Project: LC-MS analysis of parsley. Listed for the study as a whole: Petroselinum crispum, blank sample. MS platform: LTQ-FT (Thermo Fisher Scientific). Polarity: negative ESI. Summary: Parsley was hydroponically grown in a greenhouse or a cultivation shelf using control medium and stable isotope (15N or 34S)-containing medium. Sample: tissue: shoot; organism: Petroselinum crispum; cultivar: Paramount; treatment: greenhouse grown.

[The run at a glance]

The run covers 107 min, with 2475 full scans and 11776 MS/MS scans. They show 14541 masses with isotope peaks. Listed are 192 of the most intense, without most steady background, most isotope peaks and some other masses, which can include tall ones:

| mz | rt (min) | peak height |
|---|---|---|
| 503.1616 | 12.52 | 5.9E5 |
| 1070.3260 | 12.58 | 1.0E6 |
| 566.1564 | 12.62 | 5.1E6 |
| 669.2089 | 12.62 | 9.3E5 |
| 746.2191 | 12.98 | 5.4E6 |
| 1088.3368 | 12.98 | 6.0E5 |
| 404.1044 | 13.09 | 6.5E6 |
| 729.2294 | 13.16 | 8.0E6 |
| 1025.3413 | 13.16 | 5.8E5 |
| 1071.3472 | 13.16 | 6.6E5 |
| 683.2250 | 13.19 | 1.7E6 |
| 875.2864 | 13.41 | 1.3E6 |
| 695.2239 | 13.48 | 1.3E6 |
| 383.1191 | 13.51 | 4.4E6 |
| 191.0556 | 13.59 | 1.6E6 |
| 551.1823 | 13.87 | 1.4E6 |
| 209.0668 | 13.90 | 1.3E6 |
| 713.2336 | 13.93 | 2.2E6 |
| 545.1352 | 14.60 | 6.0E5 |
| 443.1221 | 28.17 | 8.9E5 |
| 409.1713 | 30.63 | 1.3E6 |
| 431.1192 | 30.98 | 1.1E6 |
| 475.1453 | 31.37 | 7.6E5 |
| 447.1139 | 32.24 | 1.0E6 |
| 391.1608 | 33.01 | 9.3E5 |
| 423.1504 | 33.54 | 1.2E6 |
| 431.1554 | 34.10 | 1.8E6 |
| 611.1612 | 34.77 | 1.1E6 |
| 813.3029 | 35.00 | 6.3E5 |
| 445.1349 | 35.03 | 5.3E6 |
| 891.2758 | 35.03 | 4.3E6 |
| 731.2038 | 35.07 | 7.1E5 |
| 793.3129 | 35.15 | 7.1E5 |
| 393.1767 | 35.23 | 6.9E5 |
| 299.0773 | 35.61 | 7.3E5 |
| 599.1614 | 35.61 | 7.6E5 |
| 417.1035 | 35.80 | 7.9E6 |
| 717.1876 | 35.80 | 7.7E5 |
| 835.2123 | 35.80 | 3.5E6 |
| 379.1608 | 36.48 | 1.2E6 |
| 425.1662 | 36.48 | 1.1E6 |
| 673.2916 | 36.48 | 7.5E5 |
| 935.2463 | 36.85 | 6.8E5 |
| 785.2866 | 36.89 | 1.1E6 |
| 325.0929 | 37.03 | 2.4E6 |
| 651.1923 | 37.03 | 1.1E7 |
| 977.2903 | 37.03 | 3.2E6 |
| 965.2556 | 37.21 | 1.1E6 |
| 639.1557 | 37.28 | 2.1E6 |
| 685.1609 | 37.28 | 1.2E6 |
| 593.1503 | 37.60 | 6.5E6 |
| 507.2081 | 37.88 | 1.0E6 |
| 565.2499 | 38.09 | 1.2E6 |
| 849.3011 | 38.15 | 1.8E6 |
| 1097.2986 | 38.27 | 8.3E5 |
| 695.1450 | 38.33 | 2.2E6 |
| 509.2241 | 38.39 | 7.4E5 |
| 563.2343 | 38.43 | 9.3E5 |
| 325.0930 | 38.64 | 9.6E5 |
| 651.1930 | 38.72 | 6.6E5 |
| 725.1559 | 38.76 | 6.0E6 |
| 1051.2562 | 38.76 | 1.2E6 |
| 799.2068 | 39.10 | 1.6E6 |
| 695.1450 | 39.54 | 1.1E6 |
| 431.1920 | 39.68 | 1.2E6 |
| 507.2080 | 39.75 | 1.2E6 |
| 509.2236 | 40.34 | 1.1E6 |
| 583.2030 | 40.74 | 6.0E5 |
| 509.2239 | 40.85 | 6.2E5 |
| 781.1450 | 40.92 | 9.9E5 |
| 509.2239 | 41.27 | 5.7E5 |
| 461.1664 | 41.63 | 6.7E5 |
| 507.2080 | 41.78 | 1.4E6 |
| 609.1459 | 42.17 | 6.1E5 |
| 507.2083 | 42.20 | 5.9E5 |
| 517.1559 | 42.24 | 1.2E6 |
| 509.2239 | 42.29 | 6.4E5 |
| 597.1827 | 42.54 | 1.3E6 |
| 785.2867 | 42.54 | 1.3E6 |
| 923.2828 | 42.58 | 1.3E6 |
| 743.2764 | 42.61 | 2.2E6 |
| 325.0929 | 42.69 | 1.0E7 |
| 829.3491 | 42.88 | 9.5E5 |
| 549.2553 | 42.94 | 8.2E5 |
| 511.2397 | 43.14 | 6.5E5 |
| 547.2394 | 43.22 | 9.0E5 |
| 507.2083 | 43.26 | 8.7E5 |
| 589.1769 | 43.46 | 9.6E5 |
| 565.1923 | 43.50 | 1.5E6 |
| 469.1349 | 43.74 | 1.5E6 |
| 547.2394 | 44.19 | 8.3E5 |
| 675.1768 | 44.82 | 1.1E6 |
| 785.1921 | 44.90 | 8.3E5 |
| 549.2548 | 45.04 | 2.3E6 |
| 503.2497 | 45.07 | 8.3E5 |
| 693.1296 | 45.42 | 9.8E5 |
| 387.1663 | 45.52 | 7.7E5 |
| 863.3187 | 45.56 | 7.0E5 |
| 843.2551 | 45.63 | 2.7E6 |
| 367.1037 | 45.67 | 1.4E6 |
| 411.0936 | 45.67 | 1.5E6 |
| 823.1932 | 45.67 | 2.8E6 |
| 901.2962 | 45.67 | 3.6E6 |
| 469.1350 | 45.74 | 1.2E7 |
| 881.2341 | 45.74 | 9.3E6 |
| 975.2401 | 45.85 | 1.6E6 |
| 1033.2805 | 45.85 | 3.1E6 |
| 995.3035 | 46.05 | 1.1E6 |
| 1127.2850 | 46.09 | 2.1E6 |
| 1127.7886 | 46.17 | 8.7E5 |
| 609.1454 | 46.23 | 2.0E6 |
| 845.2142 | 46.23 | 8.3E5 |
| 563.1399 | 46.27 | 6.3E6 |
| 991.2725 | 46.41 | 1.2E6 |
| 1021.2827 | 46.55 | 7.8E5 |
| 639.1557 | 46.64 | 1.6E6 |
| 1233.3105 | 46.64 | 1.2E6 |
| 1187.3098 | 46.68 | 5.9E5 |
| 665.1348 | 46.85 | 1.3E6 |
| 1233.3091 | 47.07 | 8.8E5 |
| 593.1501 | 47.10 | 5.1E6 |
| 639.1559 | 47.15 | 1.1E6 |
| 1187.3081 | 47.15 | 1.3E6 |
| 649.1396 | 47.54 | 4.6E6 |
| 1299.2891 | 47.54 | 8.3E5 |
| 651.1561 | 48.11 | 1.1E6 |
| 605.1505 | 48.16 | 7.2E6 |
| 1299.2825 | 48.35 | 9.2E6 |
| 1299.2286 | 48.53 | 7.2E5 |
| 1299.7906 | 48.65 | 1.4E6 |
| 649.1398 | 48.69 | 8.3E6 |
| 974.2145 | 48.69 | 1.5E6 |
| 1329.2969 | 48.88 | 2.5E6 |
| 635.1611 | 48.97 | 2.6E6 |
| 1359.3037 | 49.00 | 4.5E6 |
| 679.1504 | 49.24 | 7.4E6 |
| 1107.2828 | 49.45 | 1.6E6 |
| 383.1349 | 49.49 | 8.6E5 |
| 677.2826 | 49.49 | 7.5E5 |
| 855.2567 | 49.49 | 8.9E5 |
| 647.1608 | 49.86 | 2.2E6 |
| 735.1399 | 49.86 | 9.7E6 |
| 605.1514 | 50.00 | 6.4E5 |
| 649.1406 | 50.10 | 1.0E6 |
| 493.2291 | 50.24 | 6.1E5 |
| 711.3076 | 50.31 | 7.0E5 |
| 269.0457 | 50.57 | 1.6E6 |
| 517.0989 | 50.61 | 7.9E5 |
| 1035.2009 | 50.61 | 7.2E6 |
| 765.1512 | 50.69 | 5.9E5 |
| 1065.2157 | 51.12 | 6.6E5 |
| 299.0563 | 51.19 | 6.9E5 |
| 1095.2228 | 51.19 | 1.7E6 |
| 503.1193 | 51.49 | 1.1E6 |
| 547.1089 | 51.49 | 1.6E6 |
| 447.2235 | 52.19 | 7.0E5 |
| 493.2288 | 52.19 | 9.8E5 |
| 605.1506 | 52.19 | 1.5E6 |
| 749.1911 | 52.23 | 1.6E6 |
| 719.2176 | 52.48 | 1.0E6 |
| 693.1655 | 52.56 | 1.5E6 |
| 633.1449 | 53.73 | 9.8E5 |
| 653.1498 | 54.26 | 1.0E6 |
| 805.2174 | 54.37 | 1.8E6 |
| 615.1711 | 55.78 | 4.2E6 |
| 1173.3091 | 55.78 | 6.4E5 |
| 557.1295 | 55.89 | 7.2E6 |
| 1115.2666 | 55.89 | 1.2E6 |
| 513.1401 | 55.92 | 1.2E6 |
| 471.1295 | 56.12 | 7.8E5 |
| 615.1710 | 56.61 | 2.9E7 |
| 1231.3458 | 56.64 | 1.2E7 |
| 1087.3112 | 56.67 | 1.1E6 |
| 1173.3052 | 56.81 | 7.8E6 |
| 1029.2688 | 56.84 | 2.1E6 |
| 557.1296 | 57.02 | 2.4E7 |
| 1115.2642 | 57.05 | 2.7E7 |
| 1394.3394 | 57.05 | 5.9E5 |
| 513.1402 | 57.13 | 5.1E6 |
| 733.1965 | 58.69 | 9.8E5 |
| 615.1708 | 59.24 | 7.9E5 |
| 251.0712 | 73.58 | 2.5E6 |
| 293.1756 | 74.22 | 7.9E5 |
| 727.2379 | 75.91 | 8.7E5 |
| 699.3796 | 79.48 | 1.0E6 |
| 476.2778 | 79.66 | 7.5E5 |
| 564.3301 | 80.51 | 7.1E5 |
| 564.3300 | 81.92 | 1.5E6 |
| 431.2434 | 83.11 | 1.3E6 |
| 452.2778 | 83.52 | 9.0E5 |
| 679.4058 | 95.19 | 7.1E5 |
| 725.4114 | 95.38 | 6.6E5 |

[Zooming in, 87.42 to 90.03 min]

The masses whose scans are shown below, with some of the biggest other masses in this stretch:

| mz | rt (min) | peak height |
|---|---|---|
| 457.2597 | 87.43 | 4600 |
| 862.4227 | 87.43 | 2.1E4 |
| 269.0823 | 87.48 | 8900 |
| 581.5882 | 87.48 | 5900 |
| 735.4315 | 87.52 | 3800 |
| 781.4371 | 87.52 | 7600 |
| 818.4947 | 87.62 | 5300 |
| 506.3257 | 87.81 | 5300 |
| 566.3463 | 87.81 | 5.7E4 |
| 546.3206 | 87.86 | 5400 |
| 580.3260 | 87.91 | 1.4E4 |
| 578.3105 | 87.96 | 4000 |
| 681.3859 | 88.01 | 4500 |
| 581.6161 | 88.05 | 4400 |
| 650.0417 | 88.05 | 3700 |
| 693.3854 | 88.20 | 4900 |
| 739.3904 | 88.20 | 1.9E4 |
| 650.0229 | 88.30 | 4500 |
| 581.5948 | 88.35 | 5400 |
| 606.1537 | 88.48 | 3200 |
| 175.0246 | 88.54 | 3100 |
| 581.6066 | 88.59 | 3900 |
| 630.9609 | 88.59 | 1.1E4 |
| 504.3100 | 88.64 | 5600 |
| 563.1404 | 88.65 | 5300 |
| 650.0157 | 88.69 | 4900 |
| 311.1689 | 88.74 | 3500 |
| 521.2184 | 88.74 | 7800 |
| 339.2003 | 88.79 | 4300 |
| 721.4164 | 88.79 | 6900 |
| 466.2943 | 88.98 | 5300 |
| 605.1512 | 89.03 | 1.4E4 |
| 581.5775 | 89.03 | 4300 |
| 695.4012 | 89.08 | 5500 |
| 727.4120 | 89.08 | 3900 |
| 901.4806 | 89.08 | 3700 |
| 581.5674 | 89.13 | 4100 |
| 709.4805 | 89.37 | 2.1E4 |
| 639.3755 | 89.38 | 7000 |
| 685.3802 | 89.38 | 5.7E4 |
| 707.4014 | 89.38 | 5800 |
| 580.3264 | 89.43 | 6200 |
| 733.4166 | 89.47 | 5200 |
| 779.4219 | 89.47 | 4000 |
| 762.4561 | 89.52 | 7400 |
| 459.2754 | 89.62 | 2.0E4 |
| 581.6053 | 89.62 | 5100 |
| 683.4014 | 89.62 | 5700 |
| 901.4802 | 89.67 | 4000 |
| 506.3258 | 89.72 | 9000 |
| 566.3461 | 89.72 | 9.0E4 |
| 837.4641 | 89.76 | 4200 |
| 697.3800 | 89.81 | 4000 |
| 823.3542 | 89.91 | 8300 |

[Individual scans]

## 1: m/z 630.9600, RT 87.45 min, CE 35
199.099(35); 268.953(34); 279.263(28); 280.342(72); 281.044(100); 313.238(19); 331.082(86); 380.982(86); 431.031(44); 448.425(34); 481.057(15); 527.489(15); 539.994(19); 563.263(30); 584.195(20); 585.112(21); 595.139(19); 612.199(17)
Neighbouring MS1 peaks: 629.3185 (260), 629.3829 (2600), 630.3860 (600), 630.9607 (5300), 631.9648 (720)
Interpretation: Tentative formulas, best first: C15H13N4O20P2-, score 0.55. If right, neutral C15H14N4O20P2, [M-H]-. If C15H13N4O20P2-: fragment formulas: 431.031 C13H11N4O13-, 281.044 C10H10N4O4P-. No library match.

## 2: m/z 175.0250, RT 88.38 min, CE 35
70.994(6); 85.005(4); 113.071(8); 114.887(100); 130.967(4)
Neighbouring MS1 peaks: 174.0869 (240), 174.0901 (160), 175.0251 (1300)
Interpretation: Reads as inorganic or metal-containing ion. A better scan would help confirm this.

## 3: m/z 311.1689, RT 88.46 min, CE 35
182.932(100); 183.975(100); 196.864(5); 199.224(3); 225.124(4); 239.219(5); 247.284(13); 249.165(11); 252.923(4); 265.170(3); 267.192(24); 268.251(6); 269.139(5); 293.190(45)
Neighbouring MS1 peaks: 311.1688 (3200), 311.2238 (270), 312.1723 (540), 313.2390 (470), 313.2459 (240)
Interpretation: Best ion formula, uncertain: C17H27O3S-. A better scan would help confirm this. Some main peaks are unassigned, so the spectrum may be mixed.

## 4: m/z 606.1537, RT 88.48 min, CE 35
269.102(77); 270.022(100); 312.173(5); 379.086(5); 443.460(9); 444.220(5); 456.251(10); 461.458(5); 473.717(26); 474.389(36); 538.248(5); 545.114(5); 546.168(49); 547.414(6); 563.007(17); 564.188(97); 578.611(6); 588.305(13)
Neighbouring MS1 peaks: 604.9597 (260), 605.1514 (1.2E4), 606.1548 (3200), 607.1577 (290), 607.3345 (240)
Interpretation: Best ion formula, uncertain: C28H29O15-. The selected precursor is its M+1 isotope peak.

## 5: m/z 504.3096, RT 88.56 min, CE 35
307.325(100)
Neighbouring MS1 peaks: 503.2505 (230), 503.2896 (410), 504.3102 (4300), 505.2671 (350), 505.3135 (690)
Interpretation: A weak lead: LPE 20:2, C25H48NO7P, [M-H]-. A better scan would help confirm this.

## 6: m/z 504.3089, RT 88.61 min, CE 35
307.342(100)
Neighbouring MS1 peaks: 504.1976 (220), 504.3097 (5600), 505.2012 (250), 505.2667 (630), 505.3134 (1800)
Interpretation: Best ion formula, uncertain: C25H47NO7P-. A better scan would help confirm this. Some main peaks are unassigned, so the spectrum may be mixed.

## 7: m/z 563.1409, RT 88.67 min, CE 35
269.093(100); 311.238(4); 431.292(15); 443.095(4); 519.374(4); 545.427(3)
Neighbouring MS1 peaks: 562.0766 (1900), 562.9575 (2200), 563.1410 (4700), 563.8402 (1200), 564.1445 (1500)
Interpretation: Composition C26H27O14-; not identified further. A better scan would help confirm this. Some main peaks are unassigned, so the spectrum may be mixed.

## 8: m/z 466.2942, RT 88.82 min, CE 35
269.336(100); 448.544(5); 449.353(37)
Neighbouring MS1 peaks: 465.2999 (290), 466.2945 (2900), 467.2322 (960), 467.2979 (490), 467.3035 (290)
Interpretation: Best ion formula, uncertain: C22H45NO7P-. A better scan would help confirm this. Some main peaks are unassigned, so the spectrum may be mixed.

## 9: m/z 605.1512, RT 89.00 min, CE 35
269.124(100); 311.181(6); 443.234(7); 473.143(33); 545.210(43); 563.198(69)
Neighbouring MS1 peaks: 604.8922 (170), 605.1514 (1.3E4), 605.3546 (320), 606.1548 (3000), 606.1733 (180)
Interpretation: Best ion formula, uncertain: C28H29O15-. A better scan would help confirm this.

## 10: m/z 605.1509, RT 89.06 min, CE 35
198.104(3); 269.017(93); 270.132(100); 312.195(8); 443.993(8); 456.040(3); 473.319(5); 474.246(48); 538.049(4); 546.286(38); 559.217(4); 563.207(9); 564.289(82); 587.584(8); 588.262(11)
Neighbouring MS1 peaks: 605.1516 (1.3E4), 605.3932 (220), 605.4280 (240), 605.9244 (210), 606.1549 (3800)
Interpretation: Best ion formula, uncertain: C28H29O15-. A better scan would help confirm this.

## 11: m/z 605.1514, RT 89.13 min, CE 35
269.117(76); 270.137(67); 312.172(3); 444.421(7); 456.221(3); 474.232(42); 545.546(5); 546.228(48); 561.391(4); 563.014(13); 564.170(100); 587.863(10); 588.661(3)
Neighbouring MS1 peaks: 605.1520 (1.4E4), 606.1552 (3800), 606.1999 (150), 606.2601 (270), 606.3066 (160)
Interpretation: Best ion formula, uncertain: C28H29O15-. Some main peaks are unassigned, so the spectrum may be mixed.

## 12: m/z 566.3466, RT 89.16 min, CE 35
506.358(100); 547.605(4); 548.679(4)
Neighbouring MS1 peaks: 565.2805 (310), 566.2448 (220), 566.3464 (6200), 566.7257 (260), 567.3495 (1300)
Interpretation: Best ion formula, uncertain: C27H53NO9P-. A better scan would help confirm this.

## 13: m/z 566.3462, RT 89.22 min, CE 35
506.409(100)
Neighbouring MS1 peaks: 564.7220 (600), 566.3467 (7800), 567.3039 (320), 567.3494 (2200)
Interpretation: Best ion formula, uncertain: C27H53NO9P-. A better scan would help confirm this. Some main peaks are unassigned, so the spectrum may be mixed.

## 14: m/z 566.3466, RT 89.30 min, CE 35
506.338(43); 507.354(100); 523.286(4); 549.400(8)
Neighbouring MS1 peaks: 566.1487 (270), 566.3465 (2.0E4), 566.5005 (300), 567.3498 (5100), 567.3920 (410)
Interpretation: Best ion formula, uncertain: C27H53NO9P-.

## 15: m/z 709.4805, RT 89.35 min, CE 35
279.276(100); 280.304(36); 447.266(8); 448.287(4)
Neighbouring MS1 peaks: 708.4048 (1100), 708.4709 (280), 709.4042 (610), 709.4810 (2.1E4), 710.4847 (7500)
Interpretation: Best ion formula, uncertain: C40H70O8P-. A better scan would help confirm this. Some main peaks are unassigned, so the spectrum may be mixed.

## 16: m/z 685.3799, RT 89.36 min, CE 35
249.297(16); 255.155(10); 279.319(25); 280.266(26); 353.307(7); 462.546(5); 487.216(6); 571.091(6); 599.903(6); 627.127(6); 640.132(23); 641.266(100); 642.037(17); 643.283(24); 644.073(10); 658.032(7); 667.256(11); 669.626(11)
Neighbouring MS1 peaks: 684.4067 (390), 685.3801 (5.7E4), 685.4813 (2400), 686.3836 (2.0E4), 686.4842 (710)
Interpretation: Best ion formula, uncertain: C35H57O13-. Some main peaks are unassigned, so the spectrum may be mixed.

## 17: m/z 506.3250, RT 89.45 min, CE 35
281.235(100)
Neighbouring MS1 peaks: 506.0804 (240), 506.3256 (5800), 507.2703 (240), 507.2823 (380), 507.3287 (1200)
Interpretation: Best ion formula, uncertain: C25H49NO7P-. Another ion of the same compound would help confirm this.

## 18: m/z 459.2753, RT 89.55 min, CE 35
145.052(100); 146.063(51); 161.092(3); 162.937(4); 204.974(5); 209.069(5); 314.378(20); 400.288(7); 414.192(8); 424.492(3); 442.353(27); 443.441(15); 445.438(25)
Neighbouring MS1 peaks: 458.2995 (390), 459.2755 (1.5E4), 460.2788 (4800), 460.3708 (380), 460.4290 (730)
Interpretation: Best ion formula, uncertain: C27H39O6-. Some main peaks are unassigned, so the spectrum may be mixed.

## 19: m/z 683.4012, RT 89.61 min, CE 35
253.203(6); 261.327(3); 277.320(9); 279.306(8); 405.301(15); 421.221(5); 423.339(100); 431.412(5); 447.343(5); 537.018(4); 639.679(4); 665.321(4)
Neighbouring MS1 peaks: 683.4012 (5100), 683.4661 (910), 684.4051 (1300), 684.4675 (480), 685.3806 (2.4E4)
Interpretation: Best ion formula, uncertain: C36H59O12-. A better scan would help confirm this.

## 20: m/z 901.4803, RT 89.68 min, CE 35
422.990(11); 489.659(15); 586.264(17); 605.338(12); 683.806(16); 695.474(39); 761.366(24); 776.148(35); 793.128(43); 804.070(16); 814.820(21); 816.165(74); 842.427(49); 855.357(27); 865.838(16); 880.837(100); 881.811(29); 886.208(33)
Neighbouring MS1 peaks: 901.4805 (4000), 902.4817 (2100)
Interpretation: Best ion formula, uncertain: C45H73O18-. Some main peaks are unassigned, so the spectrum may be mixed.

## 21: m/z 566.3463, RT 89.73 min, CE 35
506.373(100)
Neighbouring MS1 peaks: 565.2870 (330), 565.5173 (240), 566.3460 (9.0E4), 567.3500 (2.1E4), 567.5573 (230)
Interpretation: Best ion formula, uncertain: C27H53NO9P-. A better scan would help confirm this.

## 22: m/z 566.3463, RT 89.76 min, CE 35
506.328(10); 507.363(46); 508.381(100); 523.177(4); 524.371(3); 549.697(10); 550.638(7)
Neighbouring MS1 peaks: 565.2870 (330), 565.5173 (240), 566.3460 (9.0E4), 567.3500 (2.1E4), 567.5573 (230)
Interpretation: Best ion formula, uncertain: C27H53NO9P-. A better scan would help confirm this. Some main peaks are unassigned, so the spectrum may be mixed.

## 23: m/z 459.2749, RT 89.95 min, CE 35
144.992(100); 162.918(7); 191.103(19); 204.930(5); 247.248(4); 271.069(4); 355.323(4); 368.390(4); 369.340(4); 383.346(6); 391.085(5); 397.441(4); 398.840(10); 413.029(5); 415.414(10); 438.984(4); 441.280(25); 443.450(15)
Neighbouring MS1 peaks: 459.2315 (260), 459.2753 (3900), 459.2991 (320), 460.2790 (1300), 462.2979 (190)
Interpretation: Best ion formula, uncertain: C27H39O6-. A better scan would help confirm this. Some main peaks are unassigned, so the spectrum may be mixed.

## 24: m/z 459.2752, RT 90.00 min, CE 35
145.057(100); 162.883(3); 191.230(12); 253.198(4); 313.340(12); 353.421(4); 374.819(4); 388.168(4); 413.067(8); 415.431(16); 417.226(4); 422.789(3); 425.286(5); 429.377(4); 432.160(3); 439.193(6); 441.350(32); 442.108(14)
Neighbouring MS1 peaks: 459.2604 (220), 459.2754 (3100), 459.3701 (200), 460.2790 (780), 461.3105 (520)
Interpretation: Best ion formula, uncertain: C27H39O6-. A better scan would help confirm this. Some main peaks are unassigned, so the spectrum may be mixed.

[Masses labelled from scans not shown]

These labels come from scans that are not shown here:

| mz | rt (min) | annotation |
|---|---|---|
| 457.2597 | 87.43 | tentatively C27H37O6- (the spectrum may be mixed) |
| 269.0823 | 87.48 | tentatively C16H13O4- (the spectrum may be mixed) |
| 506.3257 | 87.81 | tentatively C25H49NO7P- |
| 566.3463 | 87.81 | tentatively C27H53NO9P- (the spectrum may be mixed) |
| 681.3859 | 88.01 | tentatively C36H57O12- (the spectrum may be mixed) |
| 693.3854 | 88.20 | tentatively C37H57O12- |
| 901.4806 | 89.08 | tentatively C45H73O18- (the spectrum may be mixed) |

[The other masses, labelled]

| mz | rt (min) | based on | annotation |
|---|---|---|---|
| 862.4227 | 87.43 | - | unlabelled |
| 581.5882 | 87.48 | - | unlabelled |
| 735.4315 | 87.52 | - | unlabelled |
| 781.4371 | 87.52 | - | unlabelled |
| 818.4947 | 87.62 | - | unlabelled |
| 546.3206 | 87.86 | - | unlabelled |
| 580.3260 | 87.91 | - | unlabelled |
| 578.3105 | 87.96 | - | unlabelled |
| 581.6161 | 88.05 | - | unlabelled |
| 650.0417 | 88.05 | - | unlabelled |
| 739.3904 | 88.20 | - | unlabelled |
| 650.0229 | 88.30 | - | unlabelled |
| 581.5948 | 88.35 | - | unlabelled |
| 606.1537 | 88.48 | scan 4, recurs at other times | perhaps an isotope peak of C28H29O15- (perhaps background, or a peak's tail) |
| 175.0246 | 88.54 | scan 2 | probably an inorganic or metal-containing ion |
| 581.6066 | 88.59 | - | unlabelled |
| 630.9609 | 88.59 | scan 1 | unlabelled |
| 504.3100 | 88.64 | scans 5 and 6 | tentatively LPE 20:2, C25H48NO7P [M-H]- |
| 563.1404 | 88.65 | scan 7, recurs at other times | probably C26H27O14- (the spectrum may be mixed) (perhaps background, or a peak's tail) |
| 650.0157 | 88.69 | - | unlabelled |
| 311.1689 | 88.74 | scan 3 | tentatively C17H27O3S- (the spectrum may be mixed) |
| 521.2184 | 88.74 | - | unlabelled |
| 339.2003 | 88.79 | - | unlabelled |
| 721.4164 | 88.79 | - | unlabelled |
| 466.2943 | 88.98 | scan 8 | tentatively C22H45NO7P- (the spectrum may be mixed) |
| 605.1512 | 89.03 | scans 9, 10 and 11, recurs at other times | tentatively C28H29O15- (perhaps background, or a peak's tail) |
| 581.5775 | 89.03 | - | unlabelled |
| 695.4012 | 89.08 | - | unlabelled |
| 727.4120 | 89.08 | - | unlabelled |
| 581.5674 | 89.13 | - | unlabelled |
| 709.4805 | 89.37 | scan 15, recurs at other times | tentatively C40H70O8P- (the spectrum may be mixed) (perhaps background, or a peak's tail) |
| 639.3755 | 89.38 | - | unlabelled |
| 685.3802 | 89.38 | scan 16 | tentatively C35H57O13- (the spectrum may be mixed) |
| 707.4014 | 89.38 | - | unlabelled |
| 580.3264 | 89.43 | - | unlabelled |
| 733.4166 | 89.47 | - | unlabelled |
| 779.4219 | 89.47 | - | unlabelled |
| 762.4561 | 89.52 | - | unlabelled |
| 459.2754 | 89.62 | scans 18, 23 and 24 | tentatively C27H39O6- (the spectrum may be mixed) |
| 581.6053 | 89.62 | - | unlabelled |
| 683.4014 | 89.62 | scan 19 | tentatively C36H59O12- |
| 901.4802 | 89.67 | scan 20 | tentatively C45H73O18- (the spectrum may be mixed) |
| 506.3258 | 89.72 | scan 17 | tentatively C25H49NO7P- |
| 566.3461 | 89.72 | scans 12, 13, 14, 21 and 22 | tentatively C27H53NO9P- |
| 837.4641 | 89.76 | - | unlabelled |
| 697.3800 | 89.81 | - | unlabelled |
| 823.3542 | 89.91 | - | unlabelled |